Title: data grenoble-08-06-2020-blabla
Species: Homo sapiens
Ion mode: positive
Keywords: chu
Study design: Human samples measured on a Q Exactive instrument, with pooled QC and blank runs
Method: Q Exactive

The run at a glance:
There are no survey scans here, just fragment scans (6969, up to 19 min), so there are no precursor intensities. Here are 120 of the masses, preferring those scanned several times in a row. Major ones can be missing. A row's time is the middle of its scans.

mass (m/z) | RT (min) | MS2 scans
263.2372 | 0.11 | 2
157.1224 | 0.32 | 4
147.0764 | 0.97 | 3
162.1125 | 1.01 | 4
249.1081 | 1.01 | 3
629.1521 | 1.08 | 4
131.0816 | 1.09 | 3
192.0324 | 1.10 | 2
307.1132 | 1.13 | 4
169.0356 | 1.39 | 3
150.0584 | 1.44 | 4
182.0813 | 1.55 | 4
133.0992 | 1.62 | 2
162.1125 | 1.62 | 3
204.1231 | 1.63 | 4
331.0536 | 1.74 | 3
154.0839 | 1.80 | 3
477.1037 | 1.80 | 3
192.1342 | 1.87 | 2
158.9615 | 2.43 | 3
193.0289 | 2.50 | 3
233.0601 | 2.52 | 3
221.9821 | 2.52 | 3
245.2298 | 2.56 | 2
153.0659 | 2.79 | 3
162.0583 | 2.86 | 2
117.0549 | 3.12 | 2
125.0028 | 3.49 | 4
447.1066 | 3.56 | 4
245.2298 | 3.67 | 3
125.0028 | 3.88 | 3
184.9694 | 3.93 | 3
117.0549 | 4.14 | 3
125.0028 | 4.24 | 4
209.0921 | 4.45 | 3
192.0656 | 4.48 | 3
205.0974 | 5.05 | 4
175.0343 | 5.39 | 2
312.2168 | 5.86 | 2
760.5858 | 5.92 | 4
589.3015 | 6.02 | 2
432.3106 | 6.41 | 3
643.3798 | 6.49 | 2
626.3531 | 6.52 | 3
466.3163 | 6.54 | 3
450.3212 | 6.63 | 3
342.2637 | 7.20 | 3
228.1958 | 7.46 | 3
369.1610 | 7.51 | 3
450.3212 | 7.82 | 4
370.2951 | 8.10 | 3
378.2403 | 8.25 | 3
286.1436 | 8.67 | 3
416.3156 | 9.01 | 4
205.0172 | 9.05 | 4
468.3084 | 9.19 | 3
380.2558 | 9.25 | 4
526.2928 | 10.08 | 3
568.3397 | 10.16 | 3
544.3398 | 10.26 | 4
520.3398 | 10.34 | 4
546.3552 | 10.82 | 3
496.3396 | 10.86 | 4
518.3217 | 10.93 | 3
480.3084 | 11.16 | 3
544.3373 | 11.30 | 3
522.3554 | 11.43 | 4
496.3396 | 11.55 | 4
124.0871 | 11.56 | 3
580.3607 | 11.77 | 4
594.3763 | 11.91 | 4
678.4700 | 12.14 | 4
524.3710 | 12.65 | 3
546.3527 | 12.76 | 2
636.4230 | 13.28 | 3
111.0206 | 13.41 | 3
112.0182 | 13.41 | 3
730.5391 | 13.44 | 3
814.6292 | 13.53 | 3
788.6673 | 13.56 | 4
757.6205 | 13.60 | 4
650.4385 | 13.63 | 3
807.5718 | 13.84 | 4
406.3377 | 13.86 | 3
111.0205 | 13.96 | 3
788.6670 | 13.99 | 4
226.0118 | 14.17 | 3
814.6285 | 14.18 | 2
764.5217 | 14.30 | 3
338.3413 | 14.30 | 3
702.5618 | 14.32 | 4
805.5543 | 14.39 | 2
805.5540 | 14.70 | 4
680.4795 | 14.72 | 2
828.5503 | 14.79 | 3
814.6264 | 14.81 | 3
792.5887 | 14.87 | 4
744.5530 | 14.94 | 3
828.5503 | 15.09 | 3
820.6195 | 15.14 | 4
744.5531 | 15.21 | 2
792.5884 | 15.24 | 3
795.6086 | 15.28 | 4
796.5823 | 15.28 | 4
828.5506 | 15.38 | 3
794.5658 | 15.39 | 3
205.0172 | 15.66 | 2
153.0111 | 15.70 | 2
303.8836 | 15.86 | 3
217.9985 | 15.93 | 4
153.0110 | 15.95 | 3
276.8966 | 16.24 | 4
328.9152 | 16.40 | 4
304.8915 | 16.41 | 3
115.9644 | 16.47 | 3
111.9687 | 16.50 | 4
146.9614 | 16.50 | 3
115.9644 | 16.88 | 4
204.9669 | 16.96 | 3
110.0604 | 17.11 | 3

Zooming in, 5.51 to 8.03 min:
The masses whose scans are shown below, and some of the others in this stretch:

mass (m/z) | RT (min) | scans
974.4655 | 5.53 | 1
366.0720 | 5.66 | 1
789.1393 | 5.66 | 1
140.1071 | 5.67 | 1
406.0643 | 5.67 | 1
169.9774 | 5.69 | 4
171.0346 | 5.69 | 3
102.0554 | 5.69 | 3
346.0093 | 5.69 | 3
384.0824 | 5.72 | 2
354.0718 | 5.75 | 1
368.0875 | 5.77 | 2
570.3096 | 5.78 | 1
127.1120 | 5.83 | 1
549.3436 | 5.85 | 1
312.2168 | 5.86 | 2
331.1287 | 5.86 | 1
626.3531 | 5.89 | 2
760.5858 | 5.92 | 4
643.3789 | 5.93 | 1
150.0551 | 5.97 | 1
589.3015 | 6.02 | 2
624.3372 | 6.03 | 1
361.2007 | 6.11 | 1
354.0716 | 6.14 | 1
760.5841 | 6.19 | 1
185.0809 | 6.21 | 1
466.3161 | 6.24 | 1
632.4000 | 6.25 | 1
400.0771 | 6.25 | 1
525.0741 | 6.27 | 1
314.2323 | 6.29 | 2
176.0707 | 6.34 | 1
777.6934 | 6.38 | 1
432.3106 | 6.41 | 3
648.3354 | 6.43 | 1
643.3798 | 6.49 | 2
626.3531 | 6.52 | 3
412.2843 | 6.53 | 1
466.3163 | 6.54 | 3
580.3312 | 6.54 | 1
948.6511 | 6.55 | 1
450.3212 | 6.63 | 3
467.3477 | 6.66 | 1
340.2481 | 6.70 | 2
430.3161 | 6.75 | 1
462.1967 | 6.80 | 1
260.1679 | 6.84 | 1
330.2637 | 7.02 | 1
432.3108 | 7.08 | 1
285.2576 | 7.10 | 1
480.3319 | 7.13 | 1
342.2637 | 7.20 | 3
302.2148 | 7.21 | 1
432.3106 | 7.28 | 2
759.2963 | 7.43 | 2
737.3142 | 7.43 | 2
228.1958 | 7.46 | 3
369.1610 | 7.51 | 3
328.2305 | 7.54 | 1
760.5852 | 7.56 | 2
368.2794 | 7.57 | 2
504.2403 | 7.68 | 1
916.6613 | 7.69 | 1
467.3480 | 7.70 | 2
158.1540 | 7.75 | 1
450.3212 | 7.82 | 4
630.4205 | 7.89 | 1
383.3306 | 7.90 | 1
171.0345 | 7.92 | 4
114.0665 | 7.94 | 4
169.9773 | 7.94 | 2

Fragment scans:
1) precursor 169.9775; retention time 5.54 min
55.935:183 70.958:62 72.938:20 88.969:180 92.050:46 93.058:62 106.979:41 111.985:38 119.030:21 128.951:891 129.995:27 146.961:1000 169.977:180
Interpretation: Reads as inorganic or metal-containing ion.

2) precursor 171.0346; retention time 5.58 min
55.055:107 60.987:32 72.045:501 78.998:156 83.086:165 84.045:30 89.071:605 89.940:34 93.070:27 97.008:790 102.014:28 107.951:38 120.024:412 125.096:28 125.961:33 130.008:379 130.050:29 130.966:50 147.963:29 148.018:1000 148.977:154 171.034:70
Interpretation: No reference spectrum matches. No confident formula.

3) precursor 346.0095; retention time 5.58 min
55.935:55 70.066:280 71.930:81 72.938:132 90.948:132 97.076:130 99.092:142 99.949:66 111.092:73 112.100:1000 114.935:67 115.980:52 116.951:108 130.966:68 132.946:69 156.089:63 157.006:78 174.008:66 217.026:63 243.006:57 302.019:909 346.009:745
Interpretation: Probably not a sample metabolite as such: iron adduct ion, FeC10H14N2O8+.

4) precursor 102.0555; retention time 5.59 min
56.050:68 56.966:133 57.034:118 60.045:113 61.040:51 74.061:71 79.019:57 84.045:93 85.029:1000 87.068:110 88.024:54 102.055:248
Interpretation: Ion C4H8NO2+, likely [M+H]+ of C4H7NO2; structure open.
Possible structures for C4H7NO2 [M+H]+ (probability):
- 27% Acetoacetamide, CC(=O)CC(N)=O
- 73% not listed
Peak assignments:
- 56.050 = C3H6N+ (loss of CH2O2)
- 57.034 = C3H5O+ (loss of CH3NO)
- 60.045 = C2H6NO+ (loss of C2H2O)
- 74.061 = C3H8NO+ (loss of CO)
- 84.045 = C4H6NO+ (loss of H2O)
- 85.029 = C4H5O2+ (loss of NH3)
- 102.055 = precursor

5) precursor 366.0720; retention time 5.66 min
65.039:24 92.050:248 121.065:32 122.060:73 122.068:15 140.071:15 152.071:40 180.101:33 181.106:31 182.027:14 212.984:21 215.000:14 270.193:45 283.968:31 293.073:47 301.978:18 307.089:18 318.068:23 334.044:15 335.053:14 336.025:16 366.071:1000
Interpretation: Ion formula C16H14F2N3O3S+; adduct and structure open. Likely class: Benzimidazoles.
Peak assignments:
- 121.065 = C8H9O+
- 122.060 = C7H8NO+
- 140.071 = C7H10NO2+
- 152.071 = C8H10NO2+
- 182.027 = C8H8NO2S+
- 307.089 = C15H13F2N2O3+ (loss of CHNS)
- 366.071 = precursor

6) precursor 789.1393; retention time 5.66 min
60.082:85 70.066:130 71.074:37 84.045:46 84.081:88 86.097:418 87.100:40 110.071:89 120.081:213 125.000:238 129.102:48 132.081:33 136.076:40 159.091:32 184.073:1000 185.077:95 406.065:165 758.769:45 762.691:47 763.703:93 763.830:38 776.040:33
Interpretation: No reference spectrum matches. No confident formula. Low-mass fragments fit 120.081 C8H10N+, 110.071 C5H8N3+, 86.097 C5H12N+, 84.081 C5H10N+, 70.066 C4H8N+, 60.082 C3H10N+.

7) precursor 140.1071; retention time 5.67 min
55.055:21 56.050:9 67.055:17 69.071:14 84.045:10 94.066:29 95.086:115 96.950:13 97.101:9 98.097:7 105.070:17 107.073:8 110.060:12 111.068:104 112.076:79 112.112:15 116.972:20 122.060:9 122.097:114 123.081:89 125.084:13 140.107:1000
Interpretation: Ion formula C8H14NO+; adduct and structure open.
Peak assignments:
- 55.055 = C4H7+ (loss of C4H7NO)
- 56.050 = C3H6N+ (loss of C5H8O)
- 67.055 = C5H7+ (loss of C3H7NO)
- 69.071 = C5H9+ (loss of C3H5NO)
- 84.045 = C4H6NO+ (loss of C4H8)
- 94.066 = C6H8N+ (loss of C2H6O)
- 95.086 = C7H11+ (loss of CH3NO)
- 97.101 = C7H13+ (loss of HNCO)
- 98.097 = C6H12N+ (loss of C2H2O)
- 105.070 = C8H9+ (loss of H2O + NH3)
- 110.060 = C6H8NO+ (loss of C2H6)
- 112.076 = C6H10NO+ (loss of C2H4)
- 112.112 = C7H14N+ (loss of CO)
- 122.097 = C8H12N+ (loss of H2O)
- 123.081 = C8H11O+ (loss of NH3)
- 140.107 = precursor

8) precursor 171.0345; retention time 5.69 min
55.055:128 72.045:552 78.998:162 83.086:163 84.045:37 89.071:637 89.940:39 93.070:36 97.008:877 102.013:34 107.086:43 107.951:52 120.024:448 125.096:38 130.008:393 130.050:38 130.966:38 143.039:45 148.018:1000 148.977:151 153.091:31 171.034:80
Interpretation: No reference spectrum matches. No confident formula.

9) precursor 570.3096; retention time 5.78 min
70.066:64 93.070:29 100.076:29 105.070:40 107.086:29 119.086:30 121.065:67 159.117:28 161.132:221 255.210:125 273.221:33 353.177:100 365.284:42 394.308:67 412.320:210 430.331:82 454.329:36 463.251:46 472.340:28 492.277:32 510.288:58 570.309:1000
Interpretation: Ion C29H48NO8S+, likely [M+H]+ of C29H47NO8S; structure open. Likely class: Steroids and steroid derivatives.
Peak assignments:
- 70.066 = C4H8N+
- 93.070 = C7H9+
- 100.076 = C5H10NO+
- 105.070 = C8H9+
- 107.086 = C8H11+
- 119.086 = C9H11+
- 121.065 = C8H9O+
- 159.117 = C12H15+
- 161.132 = C12H17+
- 394.308 = C24H42O4+•
- 570.309 = precursor

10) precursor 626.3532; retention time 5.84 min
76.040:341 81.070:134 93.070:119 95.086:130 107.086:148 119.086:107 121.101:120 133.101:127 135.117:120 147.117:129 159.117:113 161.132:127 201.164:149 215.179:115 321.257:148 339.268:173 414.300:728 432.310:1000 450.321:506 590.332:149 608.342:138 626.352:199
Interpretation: Tentatively Glycochenodeoxycholic acid 3-glucuronide, CC(CCC(=O)NCC(=O)O)C1CCC2C3C(O)CC4CC(OC5OC(C(=O)O)C(O)C(O)C5O)CCC4(C)C3CCC12C or a related isomer (C32H51NO11, [M+H]+). Likely class: Steroids and steroid derivatives.
Possible structures for C32H51NO11 [M+H]+ (probability):
- 30% Glycochenodeoxycholic acid 3-glucuronide, CC(CCC(=O)NCC(=O)O)C1CCC2C3C(O)CC4CC(OC5OC(C(=O)O)C(O)C(O)C5O)CCC4(C)C3CCC12C
- 4% CC(CCC(=O)NCC(=O)O)C1CCC2C3CCC4CC(OC5OC(C(=O)O)C(O)C(O)C5O)CCC4(C)C3CC(O)C12C (in silico)
- 66% not listed
Peak assignments:
- 76.040 = C2H6NO2+
- 81.070 = C6H9+
- 93.070 = C7H9+
- 95.086 = C7H11+
- 107.086 = C8H11+
- 119.086 = C9H11+
- 121.101 = C9H13+
- 133.101 = C10H13+
- 135.117 = C10H15+
- 147.117 = C11H15+
- 159.117 = C12H15+
- 161.132 = C12H17+
- 201.164 = C15H21+
- 626.352 = precursor

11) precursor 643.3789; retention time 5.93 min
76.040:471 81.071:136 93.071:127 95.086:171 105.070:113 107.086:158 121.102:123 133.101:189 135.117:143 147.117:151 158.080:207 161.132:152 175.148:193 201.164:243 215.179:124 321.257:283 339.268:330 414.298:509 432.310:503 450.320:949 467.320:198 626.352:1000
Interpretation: Appears at about the same time as scan 10, and the two masses fit one molecule, C32H51NO11, as [M+H]+ there and [M+NH4]+ here. The ion is then C32H55N2O11+.
Possible structures for C32H51NO11 [M+NH4]+ (probability):
- 18% Glycochenodeoxycholic acid 3-glucuronide, CC(CCC(=O)NCC(=O)O)C1CCC2C3C(O)CC4CC(OC5OC(C(=O)O)C(O)C(O)C5O)CCC4(C)C3CCC12C
- 82% not listed
Peak assignments:
- 76.040 = C2H6NO2+
- 81.071 = C6H9+
- 93.071 = C7H9+
- 95.086 = C7H11+
- 105.070 = C8H9+
- 107.086 = C8H11+
- 121.102 = C9H13+
- 133.101 = C10H13+
- 135.117 = C10H15+
- 147.117 = C11H15+
- 161.132 = C12H17+
- 175.148 = C13H19+
- 201.164 = C15H21+
- 215.179 = C16H23+

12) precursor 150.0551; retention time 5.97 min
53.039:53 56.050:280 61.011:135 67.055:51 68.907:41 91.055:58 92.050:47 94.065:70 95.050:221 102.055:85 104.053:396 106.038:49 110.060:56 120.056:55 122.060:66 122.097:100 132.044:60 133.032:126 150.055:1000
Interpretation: Ion C8H8NO2+, likely [M+H]+ of C8H7NO2; structure open.

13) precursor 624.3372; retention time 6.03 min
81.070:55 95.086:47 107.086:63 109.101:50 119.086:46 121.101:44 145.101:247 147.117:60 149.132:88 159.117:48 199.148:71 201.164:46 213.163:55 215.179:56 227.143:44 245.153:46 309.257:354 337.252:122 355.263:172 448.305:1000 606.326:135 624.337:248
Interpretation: Ion formula C32H50NO11+; adduct and structure open. Likely class: Steroids and steroid derivatives.
Peak assignments:
- 81.070 = C6H9+
- 95.086 = C7H11+
- 107.086 = C8H11+
- 109.101 = C8H13+
- 119.086 = C9H11+
- 121.101 = C9H13+
- 145.101 = C11H13+
- 147.117 = C11H15+
- 149.132 = C11H17+
- 159.117 = C12H15+
- 199.148 = C15H19+
- 201.164 = C15H21+
- 624.337 = precursor

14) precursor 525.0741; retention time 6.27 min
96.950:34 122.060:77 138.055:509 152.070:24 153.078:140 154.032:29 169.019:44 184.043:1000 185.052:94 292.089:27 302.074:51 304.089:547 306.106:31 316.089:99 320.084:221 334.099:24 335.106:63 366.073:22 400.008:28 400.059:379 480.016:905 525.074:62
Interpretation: Level 4: C21H14FN8O6S+.
Peak assignments:
- 122.060 = C7H8NO+
- 138.055 = C7H8NO2+
- 302.074 = C18H9FN3O+
- 304.089 = C18H11FN3O+
- 320.084 = C18H11FN3O2+
- 525.074 = precursor

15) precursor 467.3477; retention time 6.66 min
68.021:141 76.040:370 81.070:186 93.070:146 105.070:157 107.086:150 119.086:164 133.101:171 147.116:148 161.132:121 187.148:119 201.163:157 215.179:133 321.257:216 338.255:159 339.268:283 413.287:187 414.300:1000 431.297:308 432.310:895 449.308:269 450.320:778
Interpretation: Ion formula C26H47N2O5+; adduct and structure open. This ion alone may not settle the call.

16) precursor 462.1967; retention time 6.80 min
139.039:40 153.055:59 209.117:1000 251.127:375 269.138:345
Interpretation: Ion C20H32NO11+, likely [M+NH4]+ of C20H28O11; structure open.
Peak assignments:
- 139.039 = C7H7O3+
- 153.055 = C8H9O3+
- 209.117 = C12H17O3+

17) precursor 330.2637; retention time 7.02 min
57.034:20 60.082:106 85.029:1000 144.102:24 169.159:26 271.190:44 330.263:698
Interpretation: Level 3: CAR 11:0 | C18H35NO4 | [M+H]+.
Peak assignments:
- 60.082 = C3H10N+
- 85.029 = C4H5O2+
- 330.263 = precursor

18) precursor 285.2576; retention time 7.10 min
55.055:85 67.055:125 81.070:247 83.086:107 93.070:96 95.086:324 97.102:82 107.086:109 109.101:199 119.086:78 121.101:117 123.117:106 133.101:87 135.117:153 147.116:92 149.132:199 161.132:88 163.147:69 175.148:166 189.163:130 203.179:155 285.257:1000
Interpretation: Ion formula C21H33+; adduct and structure open. Likely class: Steroids and steroid derivatives.
Possible structures (probability):
- 45% pregnanediol, CC(O)C1CCC2C3CCC4CC(O)CCC4(C)C3CCC12C as [M+H-2H2O]+
- 4% 5alpha-pregnene-3beta-ol, C=CC1CCC2C3CCC4CC(O)CCC4(C)C3CCC12C as [M+H-H2O]+
- 51% not listed
Peak assignments:
- 55.055 = C4H7+
- 67.055 = C5H7+
- 81.070 = C6H9+
- 83.086 = C6H11+
- 93.070 = C7H9+
- 95.086 = C7H11+
- 97.102 = C7H13+
- 107.086 = C8H11+
- 109.101 = C8H13+
- 119.086 = C9H11+
- 121.101 = C9H13+
- 123.117 = C9H15+
- 133.101 = C10H13+
- 135.117 = C10H15+
- 147.116 = C11H15+
- 149.132 = C11H17+
- 161.132 = C12H17+
- 175.148 = C13H19+
- 203.179 = C15H23+ (loss of C6H10)
- 285.257 = precursor

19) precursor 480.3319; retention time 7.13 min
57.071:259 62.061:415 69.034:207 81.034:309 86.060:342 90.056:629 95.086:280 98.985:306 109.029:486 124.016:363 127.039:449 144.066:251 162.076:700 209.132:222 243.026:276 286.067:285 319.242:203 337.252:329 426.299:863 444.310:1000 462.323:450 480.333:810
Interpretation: Ion formula C27H46NO6+; adduct and structure open. Likely class: Steroids and steroid derivatives.
Peak assignments:
- 57.071 = C4H9+
- 62.061 = C2H8NO+
- 69.034 = C4H5O+
- 81.034 = C5H5O+
- 86.060 = C4H8NO+
- 90.056 = C3H8NO2+
- 95.086 = C7H11+
- 109.029 = C6H5O2+
- 124.016 = C6H4O3+•
- 127.039 = C6H7O3+
- 144.066 = C6H10NO3+
- 162.076 = C6H12NO4+
- 426.299 = C24H42O6+•
- 462.323 = C27H44NO5+ (loss of H2O)
- 480.333 = precursor

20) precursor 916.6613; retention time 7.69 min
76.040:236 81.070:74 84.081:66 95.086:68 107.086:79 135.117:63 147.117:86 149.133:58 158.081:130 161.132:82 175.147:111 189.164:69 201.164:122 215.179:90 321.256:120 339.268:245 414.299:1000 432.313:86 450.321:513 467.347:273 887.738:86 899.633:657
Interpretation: [2M+NH4]+ of C26H43NO5: Glycoursodeoxycholic acid, CC(CCC(=O)NCC(=O)O)C1CCC2C3C(O)CC4CC(O)CCC4(C)C3CCC12C, or an isomer much like it. Likely class: Steroids and steroid derivatives. This ion alone may not settle the call.
Peak assignments:
- 76.040 = C2H6NO2+
- 81.070 = C6H9+
- 84.081 = C5H10N+
- 95.086 = C7H11+
- 107.086 = C8H11+
- 135.117 = C10H15+
- 147.117 = C11H15+
- 149.133 = C11H17+
- 158.081 = C7H12NO3+
- 161.132 = C12H17+
- 189.164 = C14H21+
- 201.164 = C15H21+
- 215.179 = C16H23+
- 339.268 = C22H33N3+•
- 432.313 = C26H42NO4+

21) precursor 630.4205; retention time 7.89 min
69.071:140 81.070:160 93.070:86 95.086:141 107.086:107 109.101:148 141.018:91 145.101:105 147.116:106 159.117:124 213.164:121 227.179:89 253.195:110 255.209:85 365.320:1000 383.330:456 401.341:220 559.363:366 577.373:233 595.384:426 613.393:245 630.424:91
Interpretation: Ion C33H60NO10+, likely [M+NH4]+ of C33H56O10; structure open.

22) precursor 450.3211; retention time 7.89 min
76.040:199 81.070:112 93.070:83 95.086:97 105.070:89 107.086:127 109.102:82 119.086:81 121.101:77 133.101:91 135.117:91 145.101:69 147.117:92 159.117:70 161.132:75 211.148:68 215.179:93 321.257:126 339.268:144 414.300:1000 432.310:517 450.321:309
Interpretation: Ion formula C26H44NO5+; adduct and structure open.

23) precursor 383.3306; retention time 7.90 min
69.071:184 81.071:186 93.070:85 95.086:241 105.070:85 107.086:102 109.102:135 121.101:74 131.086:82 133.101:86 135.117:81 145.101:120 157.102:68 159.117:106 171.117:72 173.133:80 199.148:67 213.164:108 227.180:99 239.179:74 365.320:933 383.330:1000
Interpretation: Ion formula C27H43O+; adduct and structure open. Likely class: Steroids and steroid derivatives.
Peak assignments:
- 69.071 = C5H9+
- 81.071 = C6H9+
- 93.070 = C7H9+
- 95.086 = C7H11+
- 105.070 = C8H9+
- 107.086 = C8H11+
- 109.102 = C8H13+
- 121.101 = C9H13+
- 131.086 = C10H11+
- 133.101 = C10H13+
- 135.117 = C10H15+
- 145.101 = C11H13+
- 157.102 = C12H13+
- 159.117 = C12H15+
- 171.117 = C13H15+
- 173.133 = C13H17+
- 199.148 = C15H19+
- 213.164 = C16H21+
- 227.180 = C17H23+
- 383.330 = precursor

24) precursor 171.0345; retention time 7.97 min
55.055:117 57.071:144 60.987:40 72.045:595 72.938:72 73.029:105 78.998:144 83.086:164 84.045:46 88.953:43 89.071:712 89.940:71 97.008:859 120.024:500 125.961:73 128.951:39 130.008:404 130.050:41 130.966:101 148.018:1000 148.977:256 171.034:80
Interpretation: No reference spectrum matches. No confident formula.

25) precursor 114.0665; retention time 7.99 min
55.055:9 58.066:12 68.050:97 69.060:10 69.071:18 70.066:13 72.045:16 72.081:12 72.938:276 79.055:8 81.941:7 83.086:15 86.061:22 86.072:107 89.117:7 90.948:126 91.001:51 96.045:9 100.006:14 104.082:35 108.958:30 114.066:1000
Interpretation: Ion formula C4H8N3O+; adduct and structure open. A better scan would help confirm this.

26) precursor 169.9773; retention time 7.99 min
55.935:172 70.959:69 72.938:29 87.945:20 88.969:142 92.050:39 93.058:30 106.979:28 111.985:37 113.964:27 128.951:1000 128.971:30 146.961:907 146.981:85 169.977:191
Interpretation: Reads as inorganic or metal-containing ion.

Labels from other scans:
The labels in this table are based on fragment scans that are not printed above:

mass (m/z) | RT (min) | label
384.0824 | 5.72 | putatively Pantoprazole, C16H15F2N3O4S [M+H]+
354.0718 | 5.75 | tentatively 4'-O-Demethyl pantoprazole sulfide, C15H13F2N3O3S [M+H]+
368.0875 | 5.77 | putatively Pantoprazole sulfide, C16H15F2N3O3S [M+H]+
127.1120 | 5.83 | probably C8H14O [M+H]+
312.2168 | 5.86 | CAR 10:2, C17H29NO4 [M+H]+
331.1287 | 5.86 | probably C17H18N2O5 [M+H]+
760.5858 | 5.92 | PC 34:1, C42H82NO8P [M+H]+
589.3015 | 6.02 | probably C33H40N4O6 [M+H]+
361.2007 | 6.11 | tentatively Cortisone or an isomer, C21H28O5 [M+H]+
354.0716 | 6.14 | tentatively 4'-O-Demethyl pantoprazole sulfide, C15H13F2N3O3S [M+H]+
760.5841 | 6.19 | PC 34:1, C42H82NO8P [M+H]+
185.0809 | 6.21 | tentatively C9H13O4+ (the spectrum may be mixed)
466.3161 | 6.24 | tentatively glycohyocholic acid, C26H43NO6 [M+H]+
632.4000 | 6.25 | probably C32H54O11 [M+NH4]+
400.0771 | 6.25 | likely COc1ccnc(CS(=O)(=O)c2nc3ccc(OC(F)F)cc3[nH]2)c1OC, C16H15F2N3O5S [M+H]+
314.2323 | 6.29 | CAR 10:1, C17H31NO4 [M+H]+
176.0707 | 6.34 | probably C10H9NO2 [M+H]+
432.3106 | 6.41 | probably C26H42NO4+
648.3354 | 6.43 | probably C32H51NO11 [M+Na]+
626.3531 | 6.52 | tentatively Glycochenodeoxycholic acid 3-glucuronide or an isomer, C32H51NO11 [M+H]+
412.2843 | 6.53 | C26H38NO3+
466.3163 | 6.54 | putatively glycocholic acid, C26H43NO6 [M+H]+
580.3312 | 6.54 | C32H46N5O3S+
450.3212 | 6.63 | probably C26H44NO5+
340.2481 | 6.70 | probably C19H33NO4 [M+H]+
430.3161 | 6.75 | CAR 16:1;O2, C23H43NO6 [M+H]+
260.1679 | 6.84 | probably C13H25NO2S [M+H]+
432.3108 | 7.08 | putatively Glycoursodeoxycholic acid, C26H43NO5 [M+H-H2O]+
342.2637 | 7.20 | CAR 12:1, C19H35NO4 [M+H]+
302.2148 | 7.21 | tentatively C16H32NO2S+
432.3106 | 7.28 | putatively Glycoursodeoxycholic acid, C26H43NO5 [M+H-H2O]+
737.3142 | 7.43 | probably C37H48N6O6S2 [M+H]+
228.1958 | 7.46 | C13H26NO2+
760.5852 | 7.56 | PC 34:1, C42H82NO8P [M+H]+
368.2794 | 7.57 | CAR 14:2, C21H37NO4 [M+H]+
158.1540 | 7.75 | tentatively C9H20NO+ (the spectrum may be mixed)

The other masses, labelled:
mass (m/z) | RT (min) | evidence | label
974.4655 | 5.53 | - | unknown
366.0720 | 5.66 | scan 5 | C16H14F2N3O3S+
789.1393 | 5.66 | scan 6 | unknown
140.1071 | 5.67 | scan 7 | C8H14NO+
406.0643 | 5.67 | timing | probably [M+Na]+ of the molecule that gives 384.0824 (putatively Pantoprazole)
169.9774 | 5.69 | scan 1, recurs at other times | probably an inorganic or metal-containing ion (perhaps background, or a peak's tail)
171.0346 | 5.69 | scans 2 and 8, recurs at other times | unknown (perhaps background, or a peak's tail)
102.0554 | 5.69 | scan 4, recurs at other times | probably C4H7NO2 [M+H]+ (perhaps background, or a peak's tail)
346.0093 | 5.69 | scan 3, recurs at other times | probably an iron adduct ion (perhaps background, or a peak's tail)
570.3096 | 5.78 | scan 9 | probably C29H47NO8S [M+H]+
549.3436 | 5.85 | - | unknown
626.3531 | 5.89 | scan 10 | tentatively Glycochenodeoxycholic acid 3-glucuronide or an isomer, C32H51NO11 [M+H]+
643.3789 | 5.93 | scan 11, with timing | probably [M+NH4]+ of the molecule that gives 626.3531 (tentatively Glycochenodeoxycholic acid 3-glucuronide or an isomer)
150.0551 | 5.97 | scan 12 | probably C8H7NO2 [M+H]+
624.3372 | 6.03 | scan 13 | C32H50NO11+
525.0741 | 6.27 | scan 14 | C21H14FN8O6S+
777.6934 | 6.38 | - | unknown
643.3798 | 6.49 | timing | probably [M+NH4]+ of the molecule that gives 626.3531 (tentatively Glycochenodeoxycholic acid 3-glucuronide or an isomer)
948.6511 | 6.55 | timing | probably [2M+NH4]+ of the molecule that gives 466.3163 (putatively glycocholic acid)
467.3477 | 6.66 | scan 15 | probably C26H47N2O5+
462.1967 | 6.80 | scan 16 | probably C20H28O11 [M+NH4]+
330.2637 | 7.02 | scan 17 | CAR 11:0, C18H35NO4 [M+H]+
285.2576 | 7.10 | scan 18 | C21H33+
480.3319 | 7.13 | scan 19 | C27H46NO6+
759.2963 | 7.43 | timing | probably [M+Na]+ of the molecule that gives 737.3142 (C37H48N6O6S2)
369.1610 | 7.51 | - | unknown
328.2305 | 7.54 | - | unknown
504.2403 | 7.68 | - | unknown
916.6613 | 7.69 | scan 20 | likely Glycoursodeoxycholic acid or an isomer, C26H43NO5 [2M+NH4]+
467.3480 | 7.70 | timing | probably [M+NH4]+ of the molecule that gives 916.6613 (likely Glycoursodeoxycholic acid or an isomer)
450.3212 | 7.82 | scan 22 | probably C26H44NO5+
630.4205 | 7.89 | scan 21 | probably C33H56O10 [M+NH4]+
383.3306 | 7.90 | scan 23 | C27H43O+
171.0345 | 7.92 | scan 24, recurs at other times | unknown (perhaps background, or a peak's tail)
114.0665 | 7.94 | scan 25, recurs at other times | probably C4H8N3O+ (perhaps background, or a peak's tail)
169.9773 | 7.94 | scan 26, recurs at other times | probably an inorganic or metal-containing ion (perhaps background, or a peak's tail)

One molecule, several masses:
- At 5.72 min, 2 masses probably come from one molecule, putatively Pantoprazole (C16H15F2N3O4S): 384.0824 [M+H]+ and 406.0643 [M+Na]+.
- At 5.89 min, 2 masses probably come from one molecule, tentatively Glycochenodeoxycholic acid 3-glucuronide or an isomer (C32H51NO11): 626.3531 [M+H]+ and 643.3789 [M+NH4]+.
- At 6.52 min, 2 masses probably come from one molecule, tentatively Glycochenodeoxycholic acid 3-glucuronide or an isomer (C32H51NO11): 626.3531 [M+H]+ and 643.3798 [M+NH4]+.
- At 6.54 min, 2 masses probably come from one molecule, putatively glycocholic acid (C26H43NO6): 466.3163 [M+H]+ and 948.6511 [2M+NH4]+.
- At 7.43 min, 2 masses probably come from one molecule, C37H48N6O6S2: 737.3142 [M+H]+ and 759.2963 [M+Na]+.
- At 7.69 min, 2 masses probably come from one molecule, likely Glycoursodeoxycholic acid or an isomer (C26H43NO5): 916.6613 [2M+NH4]+ and 467.3480 [M+NH4]+.